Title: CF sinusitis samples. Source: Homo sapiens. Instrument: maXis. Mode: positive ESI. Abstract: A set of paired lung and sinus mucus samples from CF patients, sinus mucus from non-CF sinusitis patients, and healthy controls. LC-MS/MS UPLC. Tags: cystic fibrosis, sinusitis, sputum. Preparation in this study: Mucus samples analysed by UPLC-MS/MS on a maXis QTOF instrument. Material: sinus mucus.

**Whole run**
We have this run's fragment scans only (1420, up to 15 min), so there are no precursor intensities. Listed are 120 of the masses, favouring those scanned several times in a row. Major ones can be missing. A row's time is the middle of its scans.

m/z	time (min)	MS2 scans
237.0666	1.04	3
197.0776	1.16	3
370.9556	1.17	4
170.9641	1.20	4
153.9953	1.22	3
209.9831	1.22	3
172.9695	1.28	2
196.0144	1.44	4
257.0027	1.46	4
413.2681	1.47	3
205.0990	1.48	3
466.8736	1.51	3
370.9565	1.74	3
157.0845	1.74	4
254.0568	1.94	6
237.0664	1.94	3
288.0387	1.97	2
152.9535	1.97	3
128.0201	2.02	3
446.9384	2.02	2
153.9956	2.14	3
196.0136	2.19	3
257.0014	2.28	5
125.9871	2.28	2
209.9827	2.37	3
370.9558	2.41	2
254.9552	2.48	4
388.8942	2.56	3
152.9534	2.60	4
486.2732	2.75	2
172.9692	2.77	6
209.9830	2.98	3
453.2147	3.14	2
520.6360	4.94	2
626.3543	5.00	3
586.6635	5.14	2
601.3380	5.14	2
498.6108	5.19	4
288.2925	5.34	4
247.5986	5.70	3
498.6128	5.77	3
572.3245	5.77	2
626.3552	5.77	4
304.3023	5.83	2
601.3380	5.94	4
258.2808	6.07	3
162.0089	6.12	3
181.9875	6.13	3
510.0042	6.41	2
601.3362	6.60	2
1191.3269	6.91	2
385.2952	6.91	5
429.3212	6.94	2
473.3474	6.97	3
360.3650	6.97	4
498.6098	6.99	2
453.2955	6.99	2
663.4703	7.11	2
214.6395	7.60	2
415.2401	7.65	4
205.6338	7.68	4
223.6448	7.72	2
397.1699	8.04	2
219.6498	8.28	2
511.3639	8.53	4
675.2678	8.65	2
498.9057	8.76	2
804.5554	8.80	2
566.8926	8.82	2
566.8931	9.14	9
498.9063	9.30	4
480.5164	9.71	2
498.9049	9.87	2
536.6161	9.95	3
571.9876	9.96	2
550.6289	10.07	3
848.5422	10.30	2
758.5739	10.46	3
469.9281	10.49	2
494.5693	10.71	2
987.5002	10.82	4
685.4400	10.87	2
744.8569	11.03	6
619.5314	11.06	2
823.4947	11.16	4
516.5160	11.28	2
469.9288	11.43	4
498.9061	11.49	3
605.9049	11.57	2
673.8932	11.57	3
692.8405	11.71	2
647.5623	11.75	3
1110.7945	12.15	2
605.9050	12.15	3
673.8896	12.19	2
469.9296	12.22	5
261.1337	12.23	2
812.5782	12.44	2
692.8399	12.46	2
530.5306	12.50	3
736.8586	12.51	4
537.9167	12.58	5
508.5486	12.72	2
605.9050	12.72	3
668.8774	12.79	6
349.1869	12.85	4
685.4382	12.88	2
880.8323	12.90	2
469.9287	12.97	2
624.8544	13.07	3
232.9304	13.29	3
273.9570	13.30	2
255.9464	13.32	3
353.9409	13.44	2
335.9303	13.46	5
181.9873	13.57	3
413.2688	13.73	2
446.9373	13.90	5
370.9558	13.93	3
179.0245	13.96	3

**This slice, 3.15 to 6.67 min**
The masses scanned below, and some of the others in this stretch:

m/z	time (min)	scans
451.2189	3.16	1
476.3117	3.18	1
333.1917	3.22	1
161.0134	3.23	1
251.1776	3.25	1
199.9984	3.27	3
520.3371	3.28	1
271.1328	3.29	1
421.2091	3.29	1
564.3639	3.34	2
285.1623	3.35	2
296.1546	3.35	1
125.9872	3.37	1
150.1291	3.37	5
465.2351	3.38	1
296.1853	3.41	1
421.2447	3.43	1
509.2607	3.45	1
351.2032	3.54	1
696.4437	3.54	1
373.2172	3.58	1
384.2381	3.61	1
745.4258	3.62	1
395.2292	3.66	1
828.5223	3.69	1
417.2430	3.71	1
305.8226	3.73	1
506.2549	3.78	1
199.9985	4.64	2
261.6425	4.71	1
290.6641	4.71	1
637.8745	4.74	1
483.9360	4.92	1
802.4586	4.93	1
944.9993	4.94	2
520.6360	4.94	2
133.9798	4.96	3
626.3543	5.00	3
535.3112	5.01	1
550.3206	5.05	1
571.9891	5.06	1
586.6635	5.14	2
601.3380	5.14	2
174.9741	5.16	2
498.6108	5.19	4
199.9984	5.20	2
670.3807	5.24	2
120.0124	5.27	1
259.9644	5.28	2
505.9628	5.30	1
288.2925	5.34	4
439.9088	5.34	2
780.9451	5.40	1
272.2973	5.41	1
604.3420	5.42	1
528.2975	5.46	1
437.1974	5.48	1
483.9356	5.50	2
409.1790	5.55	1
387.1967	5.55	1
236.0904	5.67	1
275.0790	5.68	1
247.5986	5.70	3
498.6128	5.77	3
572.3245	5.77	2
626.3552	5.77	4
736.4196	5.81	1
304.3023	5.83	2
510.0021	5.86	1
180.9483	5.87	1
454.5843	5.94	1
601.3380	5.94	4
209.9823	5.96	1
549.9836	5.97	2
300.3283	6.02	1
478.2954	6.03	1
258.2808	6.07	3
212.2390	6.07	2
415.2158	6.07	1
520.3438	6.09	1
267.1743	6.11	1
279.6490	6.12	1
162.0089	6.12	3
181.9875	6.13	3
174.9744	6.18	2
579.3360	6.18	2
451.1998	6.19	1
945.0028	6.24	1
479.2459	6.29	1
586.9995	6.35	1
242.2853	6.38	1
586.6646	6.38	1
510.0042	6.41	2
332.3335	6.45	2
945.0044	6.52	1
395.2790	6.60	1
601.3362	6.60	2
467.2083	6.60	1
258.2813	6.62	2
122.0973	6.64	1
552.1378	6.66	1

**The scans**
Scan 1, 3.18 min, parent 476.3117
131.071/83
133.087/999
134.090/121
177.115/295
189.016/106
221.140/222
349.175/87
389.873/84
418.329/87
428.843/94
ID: Assigned product ions: 221.140 C10H21O5+, 133.087 C6H13O3+, 131.071 C6H11O3+. Tentative composition C20H46NO11+.

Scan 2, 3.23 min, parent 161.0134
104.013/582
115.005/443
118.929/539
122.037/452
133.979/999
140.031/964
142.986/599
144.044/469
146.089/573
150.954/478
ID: Reads as inorganic or metal-containing ion.

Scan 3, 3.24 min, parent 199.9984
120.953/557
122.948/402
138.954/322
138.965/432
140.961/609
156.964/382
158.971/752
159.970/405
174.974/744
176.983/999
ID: Reads as inorganic or metal-containing ion.

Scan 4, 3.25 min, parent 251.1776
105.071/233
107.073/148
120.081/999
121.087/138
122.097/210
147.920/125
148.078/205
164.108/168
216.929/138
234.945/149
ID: Likely formula C14H22N2O2 ([M+H]+, ion C14H23N2O2+).
Chance of each structure for C14H22N2O2 [M+H]+: Lidocaine-N-Oxide, CC[N+]([O-])(CC)CC(=O)Nc1c(C)cccc1C: 43% | CC[N+]([O-])(CC)CC(=O)Nc1cccc(C)c1C (in silico): 3% | none of these: 54%

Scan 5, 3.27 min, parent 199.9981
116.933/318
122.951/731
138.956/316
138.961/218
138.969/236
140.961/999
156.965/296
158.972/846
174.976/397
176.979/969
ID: Reads as inorganic or metal-containing ion.

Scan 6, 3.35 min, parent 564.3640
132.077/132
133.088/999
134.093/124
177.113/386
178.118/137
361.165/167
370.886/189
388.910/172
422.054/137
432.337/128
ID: Assigned ions: 177.113 C8H17O4+, 133.088 C6H13O3+. Likely dodecaethylene glycol, OCCOCCOCCOCCOCCOCCOCCOCCOCCOCCOCCOCCO (C24H50O13, [M+NH4]+). Much of the strong signal is not assigned to this ion.

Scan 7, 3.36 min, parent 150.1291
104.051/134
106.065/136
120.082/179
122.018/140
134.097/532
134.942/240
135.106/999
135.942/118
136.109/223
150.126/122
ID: Ion formula C10H16N+; adduct and structure open. A better scan would help confirm this.

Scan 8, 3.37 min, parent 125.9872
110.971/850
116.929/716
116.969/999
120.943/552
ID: Reads as inorganic or metal-containing ion.

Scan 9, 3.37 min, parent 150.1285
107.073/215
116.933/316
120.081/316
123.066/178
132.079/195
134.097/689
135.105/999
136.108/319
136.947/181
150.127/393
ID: Ion formula C10H16N+; adduct and structure open. A better scan would help confirm this.

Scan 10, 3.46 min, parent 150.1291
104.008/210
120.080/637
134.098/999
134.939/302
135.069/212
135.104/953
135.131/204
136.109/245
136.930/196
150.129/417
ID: Ion formula C10H16N+; adduct and structure open. A better scan would help confirm this.

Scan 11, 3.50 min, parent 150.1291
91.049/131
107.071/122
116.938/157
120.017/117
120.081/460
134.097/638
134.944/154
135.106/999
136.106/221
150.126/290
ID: Tentative composition C10H16N+. A better scan would help confirm this. Much of the strong signal is not assigned to this ion.

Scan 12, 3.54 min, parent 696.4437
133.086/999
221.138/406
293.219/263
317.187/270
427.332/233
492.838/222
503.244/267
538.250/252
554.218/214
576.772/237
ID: Unknown.

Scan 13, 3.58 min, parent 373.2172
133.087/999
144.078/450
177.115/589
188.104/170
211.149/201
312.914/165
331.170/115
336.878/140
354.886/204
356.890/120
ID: Precursor loses C3H6 to 331.170.

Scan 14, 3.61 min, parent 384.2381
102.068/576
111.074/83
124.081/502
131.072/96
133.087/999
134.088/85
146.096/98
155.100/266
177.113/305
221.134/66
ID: No annotation.

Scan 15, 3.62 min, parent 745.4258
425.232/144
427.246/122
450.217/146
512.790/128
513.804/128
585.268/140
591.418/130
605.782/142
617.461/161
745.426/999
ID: Tentative composition C32H66NaO17+. Another ion of the same compound would help confirm this. Much of the strong signal is not assigned to this ion.

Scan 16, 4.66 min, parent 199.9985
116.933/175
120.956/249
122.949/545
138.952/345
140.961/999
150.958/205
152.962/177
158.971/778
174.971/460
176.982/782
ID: Reads as inorganic or metal-containing ion.

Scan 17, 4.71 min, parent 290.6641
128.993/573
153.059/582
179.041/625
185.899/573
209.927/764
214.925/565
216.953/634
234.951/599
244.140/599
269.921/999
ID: Reads as inorganic or metal-containing ion.

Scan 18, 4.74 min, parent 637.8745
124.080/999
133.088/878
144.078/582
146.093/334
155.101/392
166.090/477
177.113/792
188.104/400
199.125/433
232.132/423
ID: No confident match or formula.

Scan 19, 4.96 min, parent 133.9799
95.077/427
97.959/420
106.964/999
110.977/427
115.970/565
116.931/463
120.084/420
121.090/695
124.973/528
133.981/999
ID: Reads as inorganic or metal-containing ion.

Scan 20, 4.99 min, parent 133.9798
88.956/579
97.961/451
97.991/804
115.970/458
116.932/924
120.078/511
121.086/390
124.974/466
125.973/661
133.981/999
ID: Reads as inorganic or metal-containing ion.

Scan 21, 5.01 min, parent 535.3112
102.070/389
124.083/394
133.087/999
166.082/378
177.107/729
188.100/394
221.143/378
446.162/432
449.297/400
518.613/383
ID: No annotation.

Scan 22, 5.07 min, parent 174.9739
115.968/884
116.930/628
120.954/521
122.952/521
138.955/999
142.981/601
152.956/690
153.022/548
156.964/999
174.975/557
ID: Reads as inorganic or metal-containing ion.

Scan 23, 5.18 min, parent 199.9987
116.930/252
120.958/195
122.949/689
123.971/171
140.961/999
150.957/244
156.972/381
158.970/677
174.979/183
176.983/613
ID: Reads as inorganic or metal-containing ion.

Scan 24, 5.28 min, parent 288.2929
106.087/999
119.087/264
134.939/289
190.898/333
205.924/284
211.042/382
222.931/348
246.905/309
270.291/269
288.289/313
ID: Tentative composition C17H38NO2+. Much of the strong signal is not assigned to this ion.

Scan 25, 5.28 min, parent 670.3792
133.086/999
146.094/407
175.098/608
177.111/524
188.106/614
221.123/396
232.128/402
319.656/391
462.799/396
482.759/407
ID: Not annotated.

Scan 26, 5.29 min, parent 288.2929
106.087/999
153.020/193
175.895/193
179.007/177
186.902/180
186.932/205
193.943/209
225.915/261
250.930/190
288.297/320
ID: Tentative composition C17H38NO2+. Much of the strong signal is not assigned to this ion.

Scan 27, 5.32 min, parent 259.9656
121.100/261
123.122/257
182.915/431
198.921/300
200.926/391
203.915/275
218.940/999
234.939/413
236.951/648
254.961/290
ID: Reads as inorganic or metal-containing ion.

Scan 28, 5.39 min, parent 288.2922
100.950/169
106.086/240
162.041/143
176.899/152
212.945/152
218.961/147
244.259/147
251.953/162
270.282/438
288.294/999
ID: Precursor loses H2O to 270.282.

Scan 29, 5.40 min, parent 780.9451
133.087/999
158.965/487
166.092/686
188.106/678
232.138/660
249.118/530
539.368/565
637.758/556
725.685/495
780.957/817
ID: No annotation.

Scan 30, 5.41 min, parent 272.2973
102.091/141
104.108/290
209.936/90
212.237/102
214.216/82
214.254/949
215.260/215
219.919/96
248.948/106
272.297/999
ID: Fragments: 214.254 C14H32N+, 104.108 C5H14NO+, 102.091 C5H12NO+. Ion formula C17H38NO+; adduct and structure open. Class: Organonitrogen compounds.

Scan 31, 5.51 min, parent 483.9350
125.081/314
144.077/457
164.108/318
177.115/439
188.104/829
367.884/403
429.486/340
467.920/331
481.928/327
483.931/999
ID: No annotation.

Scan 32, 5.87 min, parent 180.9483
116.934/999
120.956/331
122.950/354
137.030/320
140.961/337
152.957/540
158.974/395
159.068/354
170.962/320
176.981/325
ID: Reads as inorganic or metal-containing ion.

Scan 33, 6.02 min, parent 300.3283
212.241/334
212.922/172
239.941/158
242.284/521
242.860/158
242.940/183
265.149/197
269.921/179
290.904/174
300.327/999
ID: Tentative composition C19H42NO+. Much of the strong signal is not assigned to this ion.

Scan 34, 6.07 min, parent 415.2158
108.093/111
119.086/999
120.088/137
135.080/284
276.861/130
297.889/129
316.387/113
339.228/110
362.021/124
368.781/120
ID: Fragment formulas: 135.080 C9H11O+, 119.086 C9H11+. Tentative composition C24H31O6+.

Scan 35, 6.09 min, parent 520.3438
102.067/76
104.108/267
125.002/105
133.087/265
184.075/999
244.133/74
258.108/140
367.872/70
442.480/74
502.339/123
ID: Assigned product ions: 244.133 C8H23NO5P+, 184.075 C5H15NO4P+, 104.108 C5H14NO+. [M+H]+ of LPC 18:2, C26H50NO7P (rule-based lipid annotation). The chain is known only by its carbons and double bonds.

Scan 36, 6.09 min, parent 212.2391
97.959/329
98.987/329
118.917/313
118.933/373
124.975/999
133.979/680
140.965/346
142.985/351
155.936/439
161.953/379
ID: Tentative composition C14H30N+. Much of the strong signal is not assigned to this ion.

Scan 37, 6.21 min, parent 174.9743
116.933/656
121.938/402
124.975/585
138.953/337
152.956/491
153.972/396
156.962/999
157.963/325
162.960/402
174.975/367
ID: Reads as inorganic or metal-containing ion.

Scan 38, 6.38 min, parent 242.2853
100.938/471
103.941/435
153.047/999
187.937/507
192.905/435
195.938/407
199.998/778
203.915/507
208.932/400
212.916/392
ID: Tentative composition C16H36N+. A better scan would help confirm this. Much of the strong signal is not assigned to this ion.

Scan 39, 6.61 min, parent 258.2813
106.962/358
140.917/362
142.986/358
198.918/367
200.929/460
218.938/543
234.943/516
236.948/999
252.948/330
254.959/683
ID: Tentative composition C16H36NO+. Much of the strong signal is not assigned to this ion.

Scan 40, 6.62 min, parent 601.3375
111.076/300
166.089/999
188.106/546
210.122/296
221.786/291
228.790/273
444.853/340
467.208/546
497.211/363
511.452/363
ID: Tentative composition C27H54O12P+. A better scan would help confirm this. Much of the strong signal is not assigned to this ion.

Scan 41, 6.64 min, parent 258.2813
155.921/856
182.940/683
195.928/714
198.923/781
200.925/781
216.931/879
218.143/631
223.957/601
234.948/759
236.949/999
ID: Tentative composition C16H36NO+. Much of the strong signal is not assigned to this ion.

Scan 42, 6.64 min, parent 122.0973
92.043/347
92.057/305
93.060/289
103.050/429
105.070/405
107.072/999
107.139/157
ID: Ion formula C8H12N+; adduct and structure open. Much of the strong signal is not assigned to this ion.

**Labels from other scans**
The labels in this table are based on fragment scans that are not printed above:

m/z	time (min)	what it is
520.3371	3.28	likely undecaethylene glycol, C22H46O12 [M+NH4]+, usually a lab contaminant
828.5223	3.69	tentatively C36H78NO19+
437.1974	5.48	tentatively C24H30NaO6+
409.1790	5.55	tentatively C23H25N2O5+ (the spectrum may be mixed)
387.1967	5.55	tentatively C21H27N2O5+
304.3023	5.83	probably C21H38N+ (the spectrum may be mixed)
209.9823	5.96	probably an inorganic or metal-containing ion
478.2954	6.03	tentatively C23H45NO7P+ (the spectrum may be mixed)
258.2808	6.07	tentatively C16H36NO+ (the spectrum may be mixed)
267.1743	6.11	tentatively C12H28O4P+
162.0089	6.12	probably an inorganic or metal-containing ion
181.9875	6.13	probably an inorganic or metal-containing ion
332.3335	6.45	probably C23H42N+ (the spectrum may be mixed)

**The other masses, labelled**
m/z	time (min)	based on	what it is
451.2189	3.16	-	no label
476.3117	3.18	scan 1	tentatively C20H46NO11+
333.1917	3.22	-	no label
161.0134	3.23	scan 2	probably an inorganic or metal-containing ion
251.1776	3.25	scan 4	probably C14H22N2O2 [M+H]+
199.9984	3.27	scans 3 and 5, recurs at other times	probably an inorganic or metal-containing ion (perhaps background, or a peak's tail)
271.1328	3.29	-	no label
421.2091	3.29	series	probably a PEG-type polymer or detergent, one of a series with steps of C2H4O
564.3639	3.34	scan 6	likely dodecaethylene glycol, C24H50O13 [M+NH4]+ (the spectrum may be mixed), usually a lab contaminant
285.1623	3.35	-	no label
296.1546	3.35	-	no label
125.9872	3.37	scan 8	probably an inorganic or metal-containing ion
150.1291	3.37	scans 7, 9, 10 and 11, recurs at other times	probably C10H16N+ (perhaps background, or a peak's tail)
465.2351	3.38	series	probably a PEG-type polymer or detergent, one of a series with steps of C2H4O
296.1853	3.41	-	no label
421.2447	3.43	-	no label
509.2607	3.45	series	probably a PEG-type polymer or detergent, one of a series with steps of C2H4O
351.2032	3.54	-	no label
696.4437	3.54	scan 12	no label
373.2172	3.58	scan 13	no label
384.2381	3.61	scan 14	no label
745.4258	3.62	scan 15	tentatively C32H66NaO17+ (the spectrum may be mixed)
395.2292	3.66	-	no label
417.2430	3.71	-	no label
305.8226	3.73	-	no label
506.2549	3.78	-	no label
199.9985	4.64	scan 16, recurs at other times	probably an inorganic or metal-containing ion (perhaps background, or a peak's tail)
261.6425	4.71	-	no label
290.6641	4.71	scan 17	probably an inorganic or metal-containing ion
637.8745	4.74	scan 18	no label
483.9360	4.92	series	probably a PEG-type polymer or detergent, one of a series with steps of C2H4O
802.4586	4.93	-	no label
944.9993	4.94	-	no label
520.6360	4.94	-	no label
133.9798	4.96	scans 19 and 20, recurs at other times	probably an inorganic or metal-containing ion (perhaps background, or a peak's tail)
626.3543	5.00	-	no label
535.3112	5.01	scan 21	no label
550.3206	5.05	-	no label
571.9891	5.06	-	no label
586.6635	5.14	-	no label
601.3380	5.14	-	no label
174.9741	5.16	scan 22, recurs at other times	probably an inorganic or metal-containing ion (perhaps background, or a peak's tail)
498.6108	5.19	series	probably a PEG-type polymer or detergent, one of a series with steps of C2H4O
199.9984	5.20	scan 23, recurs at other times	probably an inorganic or metal-containing ion (perhaps background, or a peak's tail)
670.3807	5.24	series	probably a PEG-type polymer or detergent, one of a series with steps of C2H4O
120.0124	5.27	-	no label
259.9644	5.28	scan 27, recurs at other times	probably an inorganic or metal-containing ion (perhaps background, or a peak's tail)
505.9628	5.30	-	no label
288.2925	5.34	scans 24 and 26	tentatively C17H38NO2+ (the spectrum may be mixed)
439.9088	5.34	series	probably a PEG-type polymer or detergent, one of a series with steps of C2H4O
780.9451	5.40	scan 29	no label
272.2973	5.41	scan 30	C17H38NO+
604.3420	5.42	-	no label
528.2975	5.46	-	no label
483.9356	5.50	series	probably a PEG-type polymer or detergent, one of a series with steps of C2H4O
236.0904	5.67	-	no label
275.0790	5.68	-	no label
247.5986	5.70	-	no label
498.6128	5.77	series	probably a PEG-type polymer or detergent, one of a series with steps of C2H4O
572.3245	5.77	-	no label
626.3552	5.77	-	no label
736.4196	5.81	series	probably a PEG-type polymer or detergent, one of a series with steps of C2H4O
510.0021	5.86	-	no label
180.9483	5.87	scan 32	probably an inorganic or metal-containing ion
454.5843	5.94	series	probably a PEG-type polymer or detergent, one of a series with steps of C2H4O
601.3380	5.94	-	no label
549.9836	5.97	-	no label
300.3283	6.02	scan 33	tentatively C19H42NO+ (the spectrum may be mixed)
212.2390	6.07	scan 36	tentatively C14H30N+ (the spectrum may be mixed)
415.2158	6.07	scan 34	tentatively C24H31O6+
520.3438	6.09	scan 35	LPC 18:2, C26H50NO7P [M+H]+
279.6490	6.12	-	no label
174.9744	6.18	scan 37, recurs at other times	probably an inorganic or metal-containing ion (perhaps background, or a peak's tail)
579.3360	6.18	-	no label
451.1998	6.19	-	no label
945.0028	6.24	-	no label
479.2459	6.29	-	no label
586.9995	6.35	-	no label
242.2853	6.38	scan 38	tentatively C16H36N+ (the spectrum may be mixed)
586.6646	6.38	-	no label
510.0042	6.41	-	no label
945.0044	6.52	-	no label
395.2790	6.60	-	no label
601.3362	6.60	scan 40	tentatively C27H54O12P+ (the spectrum may be mixed)
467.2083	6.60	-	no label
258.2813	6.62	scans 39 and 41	tentatively C16H36NO+ (the spectrum may be mixed)
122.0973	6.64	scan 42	probably C8H12N+ (the spectrum may be mixed)
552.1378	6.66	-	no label